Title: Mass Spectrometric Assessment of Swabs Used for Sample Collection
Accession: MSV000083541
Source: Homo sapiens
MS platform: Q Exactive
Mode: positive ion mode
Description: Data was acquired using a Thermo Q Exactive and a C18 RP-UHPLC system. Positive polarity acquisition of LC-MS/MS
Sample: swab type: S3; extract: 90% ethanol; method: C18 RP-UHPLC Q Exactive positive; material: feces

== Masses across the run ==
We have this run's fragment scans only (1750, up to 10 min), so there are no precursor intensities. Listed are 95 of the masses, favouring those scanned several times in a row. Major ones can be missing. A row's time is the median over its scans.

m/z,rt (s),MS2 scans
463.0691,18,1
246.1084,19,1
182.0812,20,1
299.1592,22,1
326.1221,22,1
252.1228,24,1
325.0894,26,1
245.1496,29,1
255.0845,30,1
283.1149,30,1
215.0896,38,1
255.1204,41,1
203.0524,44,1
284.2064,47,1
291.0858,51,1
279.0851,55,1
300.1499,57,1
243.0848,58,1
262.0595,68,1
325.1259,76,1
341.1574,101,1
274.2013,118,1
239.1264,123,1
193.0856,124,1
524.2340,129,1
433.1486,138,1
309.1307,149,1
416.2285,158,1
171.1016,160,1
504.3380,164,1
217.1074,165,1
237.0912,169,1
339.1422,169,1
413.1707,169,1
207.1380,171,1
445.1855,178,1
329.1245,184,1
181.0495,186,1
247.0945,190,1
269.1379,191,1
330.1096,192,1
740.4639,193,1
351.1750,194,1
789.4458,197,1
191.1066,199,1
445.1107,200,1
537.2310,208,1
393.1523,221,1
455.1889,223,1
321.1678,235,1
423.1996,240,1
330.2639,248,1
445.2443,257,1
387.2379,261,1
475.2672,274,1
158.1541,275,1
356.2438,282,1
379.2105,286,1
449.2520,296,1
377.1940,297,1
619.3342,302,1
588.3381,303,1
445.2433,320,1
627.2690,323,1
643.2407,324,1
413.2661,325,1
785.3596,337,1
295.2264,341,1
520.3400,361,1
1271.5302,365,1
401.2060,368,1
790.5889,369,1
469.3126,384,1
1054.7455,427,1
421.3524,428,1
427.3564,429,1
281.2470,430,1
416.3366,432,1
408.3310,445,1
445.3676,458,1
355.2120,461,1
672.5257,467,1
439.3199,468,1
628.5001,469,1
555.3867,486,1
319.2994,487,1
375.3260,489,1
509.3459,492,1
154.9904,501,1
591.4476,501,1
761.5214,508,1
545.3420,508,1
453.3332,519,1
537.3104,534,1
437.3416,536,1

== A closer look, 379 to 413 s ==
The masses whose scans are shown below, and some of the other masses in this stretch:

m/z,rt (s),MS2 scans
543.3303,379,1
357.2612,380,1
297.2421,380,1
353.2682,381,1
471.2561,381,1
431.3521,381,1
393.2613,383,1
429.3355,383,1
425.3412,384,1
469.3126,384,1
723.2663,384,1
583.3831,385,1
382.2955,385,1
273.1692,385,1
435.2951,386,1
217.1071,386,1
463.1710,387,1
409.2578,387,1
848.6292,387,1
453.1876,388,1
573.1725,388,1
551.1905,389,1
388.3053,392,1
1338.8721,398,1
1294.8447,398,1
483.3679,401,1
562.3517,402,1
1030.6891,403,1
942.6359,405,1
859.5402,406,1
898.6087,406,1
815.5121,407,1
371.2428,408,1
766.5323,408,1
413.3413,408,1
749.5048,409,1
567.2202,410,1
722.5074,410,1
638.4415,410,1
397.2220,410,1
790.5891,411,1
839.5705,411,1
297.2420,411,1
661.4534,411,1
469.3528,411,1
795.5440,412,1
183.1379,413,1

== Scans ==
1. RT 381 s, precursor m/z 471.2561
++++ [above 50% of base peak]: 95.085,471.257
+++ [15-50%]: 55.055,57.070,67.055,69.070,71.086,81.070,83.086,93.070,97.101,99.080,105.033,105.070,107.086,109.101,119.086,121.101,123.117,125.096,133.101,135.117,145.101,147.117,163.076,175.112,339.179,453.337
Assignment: Best ion formula, uncertain: C20H35N6O7+. The call may need more than this one scan. Estimated probability 0.73.
Peaks: 55.055 = C4H7+ | 57.070 = C4H9+ | 67.055 = C5H7+ | 69.070 = C5H9+ | 71.086 = C5H11+ | 81.070 = C6H9+ | 83.086 = C6H11+ | 93.070 = C7H9+ | 95.085 = C7H11+ | 97.101 = C7H13+ | 99.080 = C6H11O+ | 105.033 = C7H5O+ | 105.070 = C8H9+ | 107.086 = C8H11+ | 109.101 = C8H13+ | 119.086 = C9H11+ | 123.117 = C9H15+ | 133.101 = C10H13+ | 135.117 = C10H15+ | 145.101 = C11H13+ | 147.117 = C11H15+ | 163.076 = C10H11O2+ | 175.112 = C12H15O+ | 339.179 = C14H23N6O4+ | 471.257 = C20H35N6O7+ (precursor)

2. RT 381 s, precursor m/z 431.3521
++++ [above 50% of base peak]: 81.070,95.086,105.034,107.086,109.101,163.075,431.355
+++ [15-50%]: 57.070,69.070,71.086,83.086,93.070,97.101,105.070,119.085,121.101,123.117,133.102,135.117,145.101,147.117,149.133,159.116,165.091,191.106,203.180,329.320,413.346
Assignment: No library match. No confident formula. Fragments with one fitting formula: 149.133 C11H17+, 147.117 C11H15+, 145.101 C11H13+, 135.117 C10H15+, 133.102 C10H13+, 123.117 C9H15+, 119.085 C9H11+, 109.101 C8H13+, 107.086 C8H11+, 105.070 C8H9+, 97.101 C7H13+, 95.086 C7H11+, 93.070 C7H9+, 83.086 C6H11+, 81.070 C6H9+, 71.086 C5H11+, 69.070 C5H9+, 57.070 C4H9+.

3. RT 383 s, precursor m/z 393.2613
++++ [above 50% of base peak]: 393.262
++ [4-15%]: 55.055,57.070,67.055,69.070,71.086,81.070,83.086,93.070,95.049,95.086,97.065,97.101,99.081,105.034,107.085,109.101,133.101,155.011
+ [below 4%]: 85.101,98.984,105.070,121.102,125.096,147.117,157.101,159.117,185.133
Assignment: Likely the lipid MG 18:2;O (C21H38O5, [M+Na]+). Estimated probability 0.73.
Peaks: 55.055 = C4H7+ | 57.070 = C4H9+ | 67.055 = C5H7+ | 69.070 = C5H9+ | 71.086 = C5H11+ | 81.070 = C6H9+ | 83.086 = C6H11+ | 85.101 = C6H13+ | 93.070 = C7H9+ | 95.049 = C6H7O+ | 95.086 = C7H11+ | 97.065 = C6H9O+ | 97.101 = C7H13+ | 99.081 = C6H11O+ | 105.034 = C7H5O+ | 105.070 = C8H9+ | 107.085 = C8H11+ | 109.101 = C8H13+ | 133.101 = C10H13+ | 147.117 = C11H15+ | 157.101 = C12H13+ | 159.117 = C12H15+ | 185.133 = C14H17+ | 393.262 = C21H38NaO5+ (precursor)

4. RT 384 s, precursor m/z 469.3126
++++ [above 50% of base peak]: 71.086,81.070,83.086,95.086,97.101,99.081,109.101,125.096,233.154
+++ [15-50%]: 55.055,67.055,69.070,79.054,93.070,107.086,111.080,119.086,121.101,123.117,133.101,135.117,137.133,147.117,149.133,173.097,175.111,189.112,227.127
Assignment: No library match. No confident formula. Fragments with one fitting formula: 149.133 C11H17+, 147.117 C11H15+, 137.133 C10H17+, 135.117 C10H15+, 133.101 C10H13+, 123.117 C9H15+, 119.086 C9H11+, 111.080 C7H11O+, 109.101 C8H13+, 107.086 C8H11+, 99.081 C6H11O+, 97.101 C7H13+, 95.086 C7H11+, 93.070 C7H9+, 83.086 C6H11+, 81.070 C6H9+, 79.054 C6H7+, 71.086 C5H11+, 69.070 C5H9+, 67.055 C5H7+, 55.055 C4H7+.

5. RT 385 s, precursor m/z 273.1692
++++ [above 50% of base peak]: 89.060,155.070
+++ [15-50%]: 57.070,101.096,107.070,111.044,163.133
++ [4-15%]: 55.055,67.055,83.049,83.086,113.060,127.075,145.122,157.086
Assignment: Best ion formula, uncertain: C14H25O5+. Estimated probability 0.83.
Ranked candidates for C14H26O6 [M+H-H2O]+: 6-[2-(2-butoxyethoxy)ethoxy]-6-oxohexanoic acid, CCCCOCCOCCOC(=O)CCCCC(=O)O 0.14 | none of these 0.86
Peaks: 55.055 = C4H7+ | 57.070 = C4H9+ | 67.055 = C5H7+ | 83.049 = C5H7O+ | 83.086 = C6H11+ | 89.060 = C4H9O2+ | 101.096 = C6H13O+ | 107.070 = C4H11O3+ | 111.044 = C6H7O2+ | 113.060 = C6H9O2+ | 127.075 = C7H11O2+ | 145.122 = C8H17O2+ | 155.070 = C8H11O3+ | 157.086 = C8H13O3+ | 163.133 = C8H19O3+

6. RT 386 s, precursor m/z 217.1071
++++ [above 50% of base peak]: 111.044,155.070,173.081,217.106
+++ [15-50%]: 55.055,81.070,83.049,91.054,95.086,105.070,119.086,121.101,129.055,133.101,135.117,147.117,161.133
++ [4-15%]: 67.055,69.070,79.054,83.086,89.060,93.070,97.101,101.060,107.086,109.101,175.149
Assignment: Composition C10H17O5+; not identified further. This scan alone may not settle the call. Estimated probability 0.97.
Peaks: 55.055 = C4H7+ | 67.055 = C5H7+ | 69.070 = C5H9+ | 79.054 = C6H7+ | 81.070 = C6H9+ | 83.049 = C5H7O+ | 83.086 = C6H11+ | 89.060 = C4H9O2+ | 91.054 = C7H7+ | 93.070 = C7H9+ | 95.086 = C7H11+ | 97.101 = C7H13+ | 101.060 = C5H9O2+ | 105.070 = C8H9+ | 107.086 = C8H11+ | 109.101 = C8H13+ | 111.044 = C6H7O2+ | 119.086 = C9H11+ | 129.055 = C6H9O3+ | 155.070 = C8H11O3+ | 173.081 = C8H13O4+ | 217.106 = C10H17O5+ (precursor)

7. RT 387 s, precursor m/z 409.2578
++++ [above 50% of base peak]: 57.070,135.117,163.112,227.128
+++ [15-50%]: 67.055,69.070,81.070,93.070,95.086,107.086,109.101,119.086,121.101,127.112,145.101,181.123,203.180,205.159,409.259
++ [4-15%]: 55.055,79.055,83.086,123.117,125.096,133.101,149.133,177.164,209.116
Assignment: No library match. Ranked ion formulas (unconfirmed): C23H37O6+ 0.86. If C23H37O6+: fragments: 227.128 C12H19O4+, 205.159 C14H21O+, 203.180 C15H23+, 181.123 C11H17O2+, 177.164 C13H21+, 163.112 C11H15O+, 149.133 C11H17+, 145.101 C11H13+, 135.117 C10H15+, 133.101 C10H13+, 127.112 C8H15O+, 123.117 C9H15+, 119.086 C9H11+, 109.101 C8H13+, 107.086 C8H11+, 95.086 C7H11+, 93.070 C7H9+, 83.086 C6H11+, 81.070 C6H9+, 79.055 C6H7+, 69.070 C5H9+, 67.055 C5H7+, 57.070 C4H9+, 55.055 C4H7+.

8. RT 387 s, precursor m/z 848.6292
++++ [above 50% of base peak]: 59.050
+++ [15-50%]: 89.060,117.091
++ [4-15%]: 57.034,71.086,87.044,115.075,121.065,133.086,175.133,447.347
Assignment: [M+NH4]+ of C42H86O15, probably CC(O)COC(C)COC(C)COC(C)COC(C)COC(C)COC(C)COC(C)COC(C)COC(C)COC(C)COC(C)COC(C)COC(C)CO. Estimated probability 0.77.
Ranked candidates for C42H86O15 [M+NH4]+: CC(O)COC(C)COC(C)COC(C)COC(C)COC(C)COC(C)COC(C)COC(C)COC(C)COC(C)COC(C)COC(C)COC(C)CO 0.77 | none of these 0.23
Peaks: 57.034 = C3H5O+ | 59.050 = C3H7O+ | 71.086 = C5H11+ | 87.044 = C4H7O2+ | 89.060 = C4H9O2+ (*COC(C)CO) | 115.075 = C6H11O2+ | 117.091 = C6H13O2+ | 121.065 = C8H9O+ | 133.086 = C6H13O3+ | 175.133 = C9H19O3+ | 447.347 = C28H47O4+

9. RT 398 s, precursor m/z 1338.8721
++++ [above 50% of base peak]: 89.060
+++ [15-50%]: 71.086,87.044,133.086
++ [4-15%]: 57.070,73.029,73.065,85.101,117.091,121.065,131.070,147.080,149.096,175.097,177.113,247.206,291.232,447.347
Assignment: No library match. No confident formula. Fragments with one fitting formula: 133.086 C6H13O3+, 131.070 C6H11O3+, 121.065 C8H9O+, 117.091 C6H13O2+, 89.060 C4H9O2+, 87.044 C4H7O2+, 85.101 C6H13+, 73.065 C4H9O+, 71.086 C5H11+, 57.070 C4H9+. Possible markers: 133.086 (polyethylene glycol unit), 89.060 (polyethylene glycol unit).

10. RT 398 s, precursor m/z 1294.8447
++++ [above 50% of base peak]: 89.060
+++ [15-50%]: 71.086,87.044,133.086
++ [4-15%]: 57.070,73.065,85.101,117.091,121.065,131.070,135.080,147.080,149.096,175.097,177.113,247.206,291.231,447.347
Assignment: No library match. No confident formula. Fragments with one fitting formula: 133.086 C6H13O3+, 131.070 C6H11O3+, 121.065 C8H9O+, 117.091 C6H13O2+, 89.060 C4H9O2+, 87.044 C4H7O2+, 85.101 C6H13+, 73.065 C4H9O+, 71.086 C5H11+, 57.070 C4H9+. Possible markers: 133.086 (polyethylene glycol unit), 89.060 (polyethylene glycol unit).

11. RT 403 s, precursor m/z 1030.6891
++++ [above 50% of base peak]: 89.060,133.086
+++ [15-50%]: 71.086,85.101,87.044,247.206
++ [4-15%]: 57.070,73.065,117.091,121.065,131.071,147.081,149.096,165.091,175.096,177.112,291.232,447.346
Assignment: [M+NH4]+ of C51H96O19, probably CCCCCCCCCc1ccc(OCCOCCOCCOCCOCCOCCOCCOCCOCCOCCOCCOCCOCCOCCOCCOCCOCCOCCO)cc1. Estimated probability 0.74.
Ranked candidates for C51H96O19 [M+NH4]+: CCCCCCCCCc1ccc(OCCOCCOCCOCCOCCOCCOCCOCCOCCOCCOCCOCCOCCOCCOCCOCCOCCOCCO)cc1 0.74 | none of these 0.26
Peaks: 57.070 = C4H9+ (*CCCC) | 71.086 = C5H11+ (*CCCCC) | 73.065 = C4H9O+ | 85.101 = C6H13+ (*CCCCCC) | 87.044 = C4H7O2+ | 89.060 = C4H9O2+ (*CCOCCO) | 117.091 = C6H13O2+ | 121.065 = C8H9O+ | 131.071 = C6H11O3+ | 133.086 = C6H13O3+ (*CCOCCOCCO) | 147.081 = C10H11O+ | 149.096 = C10H13O+ | 165.091 = C10H13O2+ | 175.096 = C8H15O4+ | 177.112 = C8H17O4+ (*CCOCCOCCOCCO) | 247.206 = C17H27O+ (*CCOc1ccc(CCCCCCCCC)cc1) | 291.232 = C19H31O2+ (*CCOCCOc1ccc(CCCCCCCCC)cc1) | 447.346 = C28H47O4+

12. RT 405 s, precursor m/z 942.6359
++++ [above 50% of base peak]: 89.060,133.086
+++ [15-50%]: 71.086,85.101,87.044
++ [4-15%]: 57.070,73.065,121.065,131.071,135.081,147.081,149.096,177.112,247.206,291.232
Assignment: Tentatively CCCCCCCCCc1ccc(OCCOCCOCCOCCOCCOCCOCCOCCOCCOCCOCCOCCOCCOCCOCCOCCO)cc1 or a related isomer (C47H88O17, [M+NH4]+). Estimated probability 0.52.
Ranked candidates for C47H88O17 [M+NH4]+: CCCCCCCCCc1ccc(OCCOCCOCCOCCOCCOCCOCCOCCOCCOCCOCCOCCOCCOCCOCCOCCO)cc1 0.37 | CCCCCCC(C)(C)c1ccc(OCCOCCOCCOCCOCCOCCOCCOCCOCCOCCOCCOCCOCCOCCOCCOCCO)cc1 0.07 | CCCCCC(C)(CC)c1ccc(OCCOCCOCCOCCOCCOCCOCCOCCOCCOCCOCCOCCOCCOCCOCCOCCO)cc1 0.06 | CCCC(C)(CC(C)C)c1ccc(OCCOCCOCCOCCOCCOCCOCCOCCOCCOCCOCCOCCOCCOCCOCCOCCO)cc1 0.06 | none of these 0.44
Peaks: 57.070 = C4H9+ | 71.086 = C5H11+ | 73.065 = C4H9O+ | 85.101 = C6H13+ | 87.044 = C4H7O2+ | 89.060 = C4H9O2+ | 121.065 = C8H9O+ | 131.071 = C6H11O3+ | 133.086 = C6H13O3+ | 135.081 = C9H11O+ | 147.081 = C10H11O+ | 149.096 = C10H13O+ | 177.112 = C8H17O4+ | 247.206 = C17H27O+ | 291.232 = C19H31O2+

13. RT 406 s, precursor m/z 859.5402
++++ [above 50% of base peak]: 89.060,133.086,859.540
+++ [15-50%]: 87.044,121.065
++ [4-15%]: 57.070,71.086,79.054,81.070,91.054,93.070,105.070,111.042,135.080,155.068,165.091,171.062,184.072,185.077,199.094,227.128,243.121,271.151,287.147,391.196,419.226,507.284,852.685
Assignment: C43H80NaO15+; most likely C43H80O15 as [M+Na]+. No structure assigned. Estimated probability 0.87.
Ranked candidates for C43H80O15 [M+Na]+: CCCCCCCCCc1ccc(OCCOCCOCCOCCOCCOCCOCCOCCOCCOCCOCCOCCOCCOCCO)cc1 0.49 | CCCCCCC(C)(C)c1ccc(OCCOCCOCCOCCOCCOCCOCCOCCOCCOCCOCCOCCOCCOCCO)cc1 0.04 | none of these 0.47
Peaks: 57.070 = C4H9+ | 71.086 = C5H11+ | 79.054 = C6H7+ | 81.070 = C6H9+ | 87.044 = C4H7O2+ | 89.060 = C4H9O2+ | 91.054 = C7H7+ | 93.070 = C7H9+ | 105.070 = C8H9+ | 111.042 = C4H8NaO2+ | 121.065 = C8H9O+ | 133.086 = C6H13O3+ | 135.080 = C9H11O+ | 155.068 = C6H12NaO3+ | 165.091 = C10H13O2+ | 171.062 = C6H12NaO4+ | 199.094 = C8H16NaO4+ | 227.128 = C12H19O4+ | 243.121 = C10H20NaO5+ | 271.151 = C12H24NaO5+ | 287.147 = C12H24NaO6+ | 391.196 = C18H31O9+ | 419.226 = C18H36NaO9+ | 859.540 = C43H80NaO15+ (precursor)

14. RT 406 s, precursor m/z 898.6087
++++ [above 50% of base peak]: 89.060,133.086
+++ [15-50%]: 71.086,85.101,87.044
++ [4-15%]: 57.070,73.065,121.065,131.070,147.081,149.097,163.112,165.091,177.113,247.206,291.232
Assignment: Tentatively CCCCCCCCCc1ccc(OCCOCCOCCOCCOCCOCCOCCOCCOCCOCCOCCOCCOCCOCCOCCO)cc1 or a related isomer (C45H84O16, [M+NH4]+). Estimated probability 0.52.
Ranked candidates for C45H84O16 [M+NH4]+: CCCCCCCCCc1ccc(OCCOCCOCCOCCOCCOCCOCCOCCOCCOCCOCCOCCOCCOCCOCCO)cc1 0.39 | CCC(C)CCC(CC)c1ccc(OCCOCCOCCOCCOCCOCCOCCOCCOCCOCCOCCOCCOCCOCCOCCO)cc1 0.04 | none of these 0.57
Peaks: 57.070 = C4H9+ | 71.086 = C5H11+ | 73.065 = C4H9O+ | 85.101 = C6H13+ | 87.044 = C4H7O2+ | 89.060 = C4H9O2+ | 121.065 = C8H9O+ | 131.070 = C6H11O3+ | 133.086 = C6H13O3+ | 147.081 = C10H11O+ | 149.097 = C10H13O+ | 163.112 = C11H15O+ | 165.091 = C10H13O2+ | 177.113 = C8H17O4+ | 247.206 = C17H27O+ | 291.232 = C19H31O2+

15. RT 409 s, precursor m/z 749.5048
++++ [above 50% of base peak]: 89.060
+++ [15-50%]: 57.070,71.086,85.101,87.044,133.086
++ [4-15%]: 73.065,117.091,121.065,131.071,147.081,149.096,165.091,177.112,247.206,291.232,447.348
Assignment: Tentatively CCCCCCCCCc1ccc(OCCOCCOCCOCCOCCOCCOCCOCCOCCOCCOCCOCCO)cc1 or a related isomer (C39H72O13, [M+H]+). This scan alone may not settle the call. Estimated probability 0.51.
Ranked candidates for C39H72O13 [M+H]+: CCCCCCCCCc1ccc(OCCOCCOCCOCCOCCOCCOCCOCCOCCOCCOCCOCCO)cc1 0.31 | none of these 0.69
Peaks: 57.070 = C4H9+ | 71.086 = C5H11+ | 73.065 = C4H9O+ | 85.101 = C6H13+ | 87.044 = C4H7O2+ | 89.060 = C4H9O2+ | 117.091 = C6H13O2+ | 121.065 = C8H9O+ | 131.071 = C6H11O3+ | 133.086 = C6H13O3+ | 147.081 = C10H11O+ | 149.096 = C10H13O+ | 165.091 = C10H13O2+ | 177.112 = C8H17O4+ | 247.206 = C17H27O+ | 291.232 = C19H31O2+

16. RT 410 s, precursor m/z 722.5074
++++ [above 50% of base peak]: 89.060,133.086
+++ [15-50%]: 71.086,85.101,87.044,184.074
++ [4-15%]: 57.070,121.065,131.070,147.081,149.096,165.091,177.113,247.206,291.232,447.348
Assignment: Tentatively CCCCCCCCCc1ccc(OCCOCCOCCOCCOCCOCCOCCOCCOCCOCCOCCO)cc1 or a related isomer (C37H68O12, [M+NH4]+). Estimated probability 0.52.
Ranked candidates for C37H68O12 [M+NH4]+: CCCCCCCCCc1ccc(OCCOCCOCCOCCOCCOCCOCCOCCOCCOCCOCCO)cc1 0.37 | CCCCCCC(C)(C)c1ccc(OCCOCCOCCOCCOCCOCCOCCOCCOCCOCCOCCO)cc1 0.11 | CCC(C)CCC(CC)c1ccc(OCCOCCOCCOCCOCCOCCOCCOCCOCCOCCOCCO)cc1 0.06 | none of these 0.46
Peaks: 57.070 = C4H9+ | 71.086 = C5H11+ | 85.101 = C6H13+ | 87.044 = C4H7O2+ | 89.060 = C4H9O2+ | 121.065 = C8H9O+ | 131.070 = C6H11O3+ | 133.086 = C6H13O3+ | 147.081 = C10H11O+ | 149.096 = C10H13O+ | 165.091 = C10H13O2+ | 177.113 = C8H17O4+ | 247.206 = C17H27O+ | 291.232 = C19H31O2+

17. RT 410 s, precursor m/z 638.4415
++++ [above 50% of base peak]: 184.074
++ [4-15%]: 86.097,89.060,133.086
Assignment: Tentatively the lipid PC O-24:1;O2 (C32H64NO9P, [M+H]+). Estimated probability 0.71.
Peaks: 86.097 = C5H12N+ | 184.074 = C5H15NO4P+

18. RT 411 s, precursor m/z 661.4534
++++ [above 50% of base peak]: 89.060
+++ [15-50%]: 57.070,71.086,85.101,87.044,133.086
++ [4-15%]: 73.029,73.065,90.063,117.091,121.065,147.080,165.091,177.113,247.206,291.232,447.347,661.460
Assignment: Tentatively CCCCCCCCCc1ccc(OCCOCCOCCOCCOCCOCCOCCOCCOCCOCCO)cc1 or a related isomer (C35H64O11, [M+H]+). Estimated probability 0.52.
Ranked candidates for C35H64O11 [M+H]+: CCCCCCCCCc1ccc(OCCOCCOCCOCCOCCOCCOCCOCCOCCOCCO)cc1 0.28 | CC(C)C(C)CC(C)(C)c1ccc(OCCOCCOCCOCCOCCOCCOCCOCCOCCOCCO)cc1 0.07 | CCCCCCC(C)(C)c1ccc(OCCOCCOCCOCCOCCOCCOCCOCCOCCOCCO)cc1 0.03 | CCC(C)CCC(CC)c1ccc(OCCOCCOCCOCCOCCOCCOCCOCCOCCOCCO)cc1 0.03 | CC(C)CCCCCCc1ccc(OCCOCCOCCOCCOCCOCCOCCOCCOCCOCCO)cc1 0.03 | none of these 0.56
Peaks: 57.070 = C4H9+ | 71.086 = C5H11+ | 73.029 = C3H5O2+ | 73.065 = C4H9O+ | 85.101 = C6H13+ | 87.044 = C4H7O2+ | 89.060 = C4H9O2+ | 117.091 = C6H13O2+ | 121.065 = C8H9O+ | 133.086 = C6H13O3+ | 147.080 = C10H11O+ | 165.091 = C10H13O2+ | 177.113 = C8H17O4+ | 247.206 = C17H27O+ | 291.232 = C19H31O2+ | 661.460 = C35H65O11+ (precursor)

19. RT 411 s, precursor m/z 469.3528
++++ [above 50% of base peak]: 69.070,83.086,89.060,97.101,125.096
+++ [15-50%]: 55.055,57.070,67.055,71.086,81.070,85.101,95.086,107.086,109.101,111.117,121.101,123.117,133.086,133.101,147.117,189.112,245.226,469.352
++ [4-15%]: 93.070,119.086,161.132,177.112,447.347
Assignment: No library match. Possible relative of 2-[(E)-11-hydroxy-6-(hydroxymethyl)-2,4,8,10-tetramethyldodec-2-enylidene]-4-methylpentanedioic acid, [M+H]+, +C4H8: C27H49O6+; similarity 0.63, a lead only. Ranked ion formulas (unconfirmed): C27H49O6+ 0.87. Top candidate: [M+H]+ of C27H48O6. If C27H49O6+: assigned product ions: 245.226 C18H29+, 189.112 C9H17O4+, 161.132 C12H17+, 147.117 C11H15+, 133.101 C10H13+, 123.117 C9H15+, 119.086 C9H11+, 111.117 C8H15+, 109.101 C8H13+, 107.086 C8H11+, 97.101 C7H13+, 95.086 C7H11+, 93.070 C7H9+, 85.101 C6H13+, 83.086 C6H11+, 81.070 C6H9+, 71.086 C5H11+, 69.070 C5H9+, 67.055 C5H7+, 57.070 C4H9+, 55.055 C4H7+.

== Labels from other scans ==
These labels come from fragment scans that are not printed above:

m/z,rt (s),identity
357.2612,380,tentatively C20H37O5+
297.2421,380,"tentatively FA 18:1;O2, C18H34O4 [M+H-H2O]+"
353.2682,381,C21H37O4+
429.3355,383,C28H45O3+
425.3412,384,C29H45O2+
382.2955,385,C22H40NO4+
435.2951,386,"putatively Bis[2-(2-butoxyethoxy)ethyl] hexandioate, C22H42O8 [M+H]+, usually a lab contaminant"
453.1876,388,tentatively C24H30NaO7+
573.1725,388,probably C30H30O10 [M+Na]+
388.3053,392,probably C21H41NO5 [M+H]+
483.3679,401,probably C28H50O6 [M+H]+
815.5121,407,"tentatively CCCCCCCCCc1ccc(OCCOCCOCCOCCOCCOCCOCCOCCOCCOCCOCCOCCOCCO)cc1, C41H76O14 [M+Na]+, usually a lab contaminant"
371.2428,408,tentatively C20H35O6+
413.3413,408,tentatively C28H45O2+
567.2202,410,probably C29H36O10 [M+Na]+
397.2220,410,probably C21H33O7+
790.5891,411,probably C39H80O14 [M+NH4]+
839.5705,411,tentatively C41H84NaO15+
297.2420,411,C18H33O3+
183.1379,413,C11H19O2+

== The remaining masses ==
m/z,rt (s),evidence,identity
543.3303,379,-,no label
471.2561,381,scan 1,tentatively C20H35N6O7+
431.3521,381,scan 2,no label
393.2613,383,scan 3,"likely MG 18:2;O, C21H38O5 [M+Na]+"
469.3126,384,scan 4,no label
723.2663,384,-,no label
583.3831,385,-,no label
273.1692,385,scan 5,tentatively C14H25O5+
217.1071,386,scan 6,probably C10H17O5+
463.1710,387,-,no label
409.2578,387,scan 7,no label
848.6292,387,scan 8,"likely CC(O)COC(C)COC(C)COC(C)COC(C)COC(C)COC(C)COC(C)COC(C)COC(C)COC(C)COC(C)COC(C)COC(C)CO, C42H86O15 [M+NH4]+, usually a lab contaminant"
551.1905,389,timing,probably [M+H]+ of the molecule that gives 573.1725 (C30H30O10)
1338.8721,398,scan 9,no label
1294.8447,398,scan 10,no label
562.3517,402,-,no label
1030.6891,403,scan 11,"likely CCCCCCCCCc1ccc(OCCOCCOCCOCCOCCOCCOCCOCCOCCOCCOCCOCCOCCOCCOCCOCCOCCOCCO)cc1, C51H96O19 [M+NH4]+, usually a lab contaminant"
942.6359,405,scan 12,"tentatively CCCCCCCCCc1ccc(OCCOCCOCCOCCOCCOCCOCCOCCOCCOCCOCCOCCOCCOCCOCCOCCO)cc1 or an isomer, C47H88O17 [M+NH4]+, usually a lab contaminant"
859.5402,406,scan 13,probably C43H80O15 [M+Na]+
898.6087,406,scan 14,"tentatively CCCCCCCCCc1ccc(OCCOCCOCCOCCOCCOCCOCCOCCOCCOCCOCCOCCOCCOCCOCCO)cc1 or an isomer, C45H84O16 [M+NH4]+, usually a lab contaminant"
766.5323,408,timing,"probably [M+NH4]+ of the molecule that gives 749.5048 (C39H72O13), usually a lab contaminant"
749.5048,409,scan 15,"tentatively CCCCCCCCCc1ccc(OCCOCCOCCOCCOCCOCCOCCOCCOCCOCCOCCOCCO)cc1 or an isomer, C39H72O13 [M+H]+, usually a lab contaminant"
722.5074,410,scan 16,"tentatively CCCCCCCCCc1ccc(OCCOCCOCCOCCOCCOCCOCCOCCOCCOCCOCCO)cc1 or an isomer, C37H68O12 [M+NH4]+, usually a lab contaminant"
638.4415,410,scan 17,"tentatively PC O-24:1;O2, C32H64NO9P [M+H]+"
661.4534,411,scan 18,"tentatively CCCCCCCCCc1ccc(OCCOCCOCCOCCOCCOCCOCCOCCOCCOCCO)cc1 or an isomer, C35H64O11 [M+H]+, usually a lab contaminant"
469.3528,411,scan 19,no label
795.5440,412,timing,probably [M+Na]+ of the molecule that gives 790.5891 (C39H80O14)

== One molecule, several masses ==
- At 388 s, 2 masses probably come from one molecule, C30H30O10: 573.1725 [M+Na]+ and 551.1905 [M+H]+.
- At 409 s, 2 masses probably come from one molecule, tentatively CCCCCCCCCc1ccc(OCCOCCOCCOCCOCCOCCOCCOCCOCCOCCOCCOCCO)cc1 or an isomer (C39H72O13), usually a lab contaminant: 749.5048 [M+H]+ and 766.5323 [M+NH4]+.
- At 411 s, 2 masses probably come from one molecule, C39H80O14: 790.5891 [M+NH4]+ and 795.5440 [M+Na]+.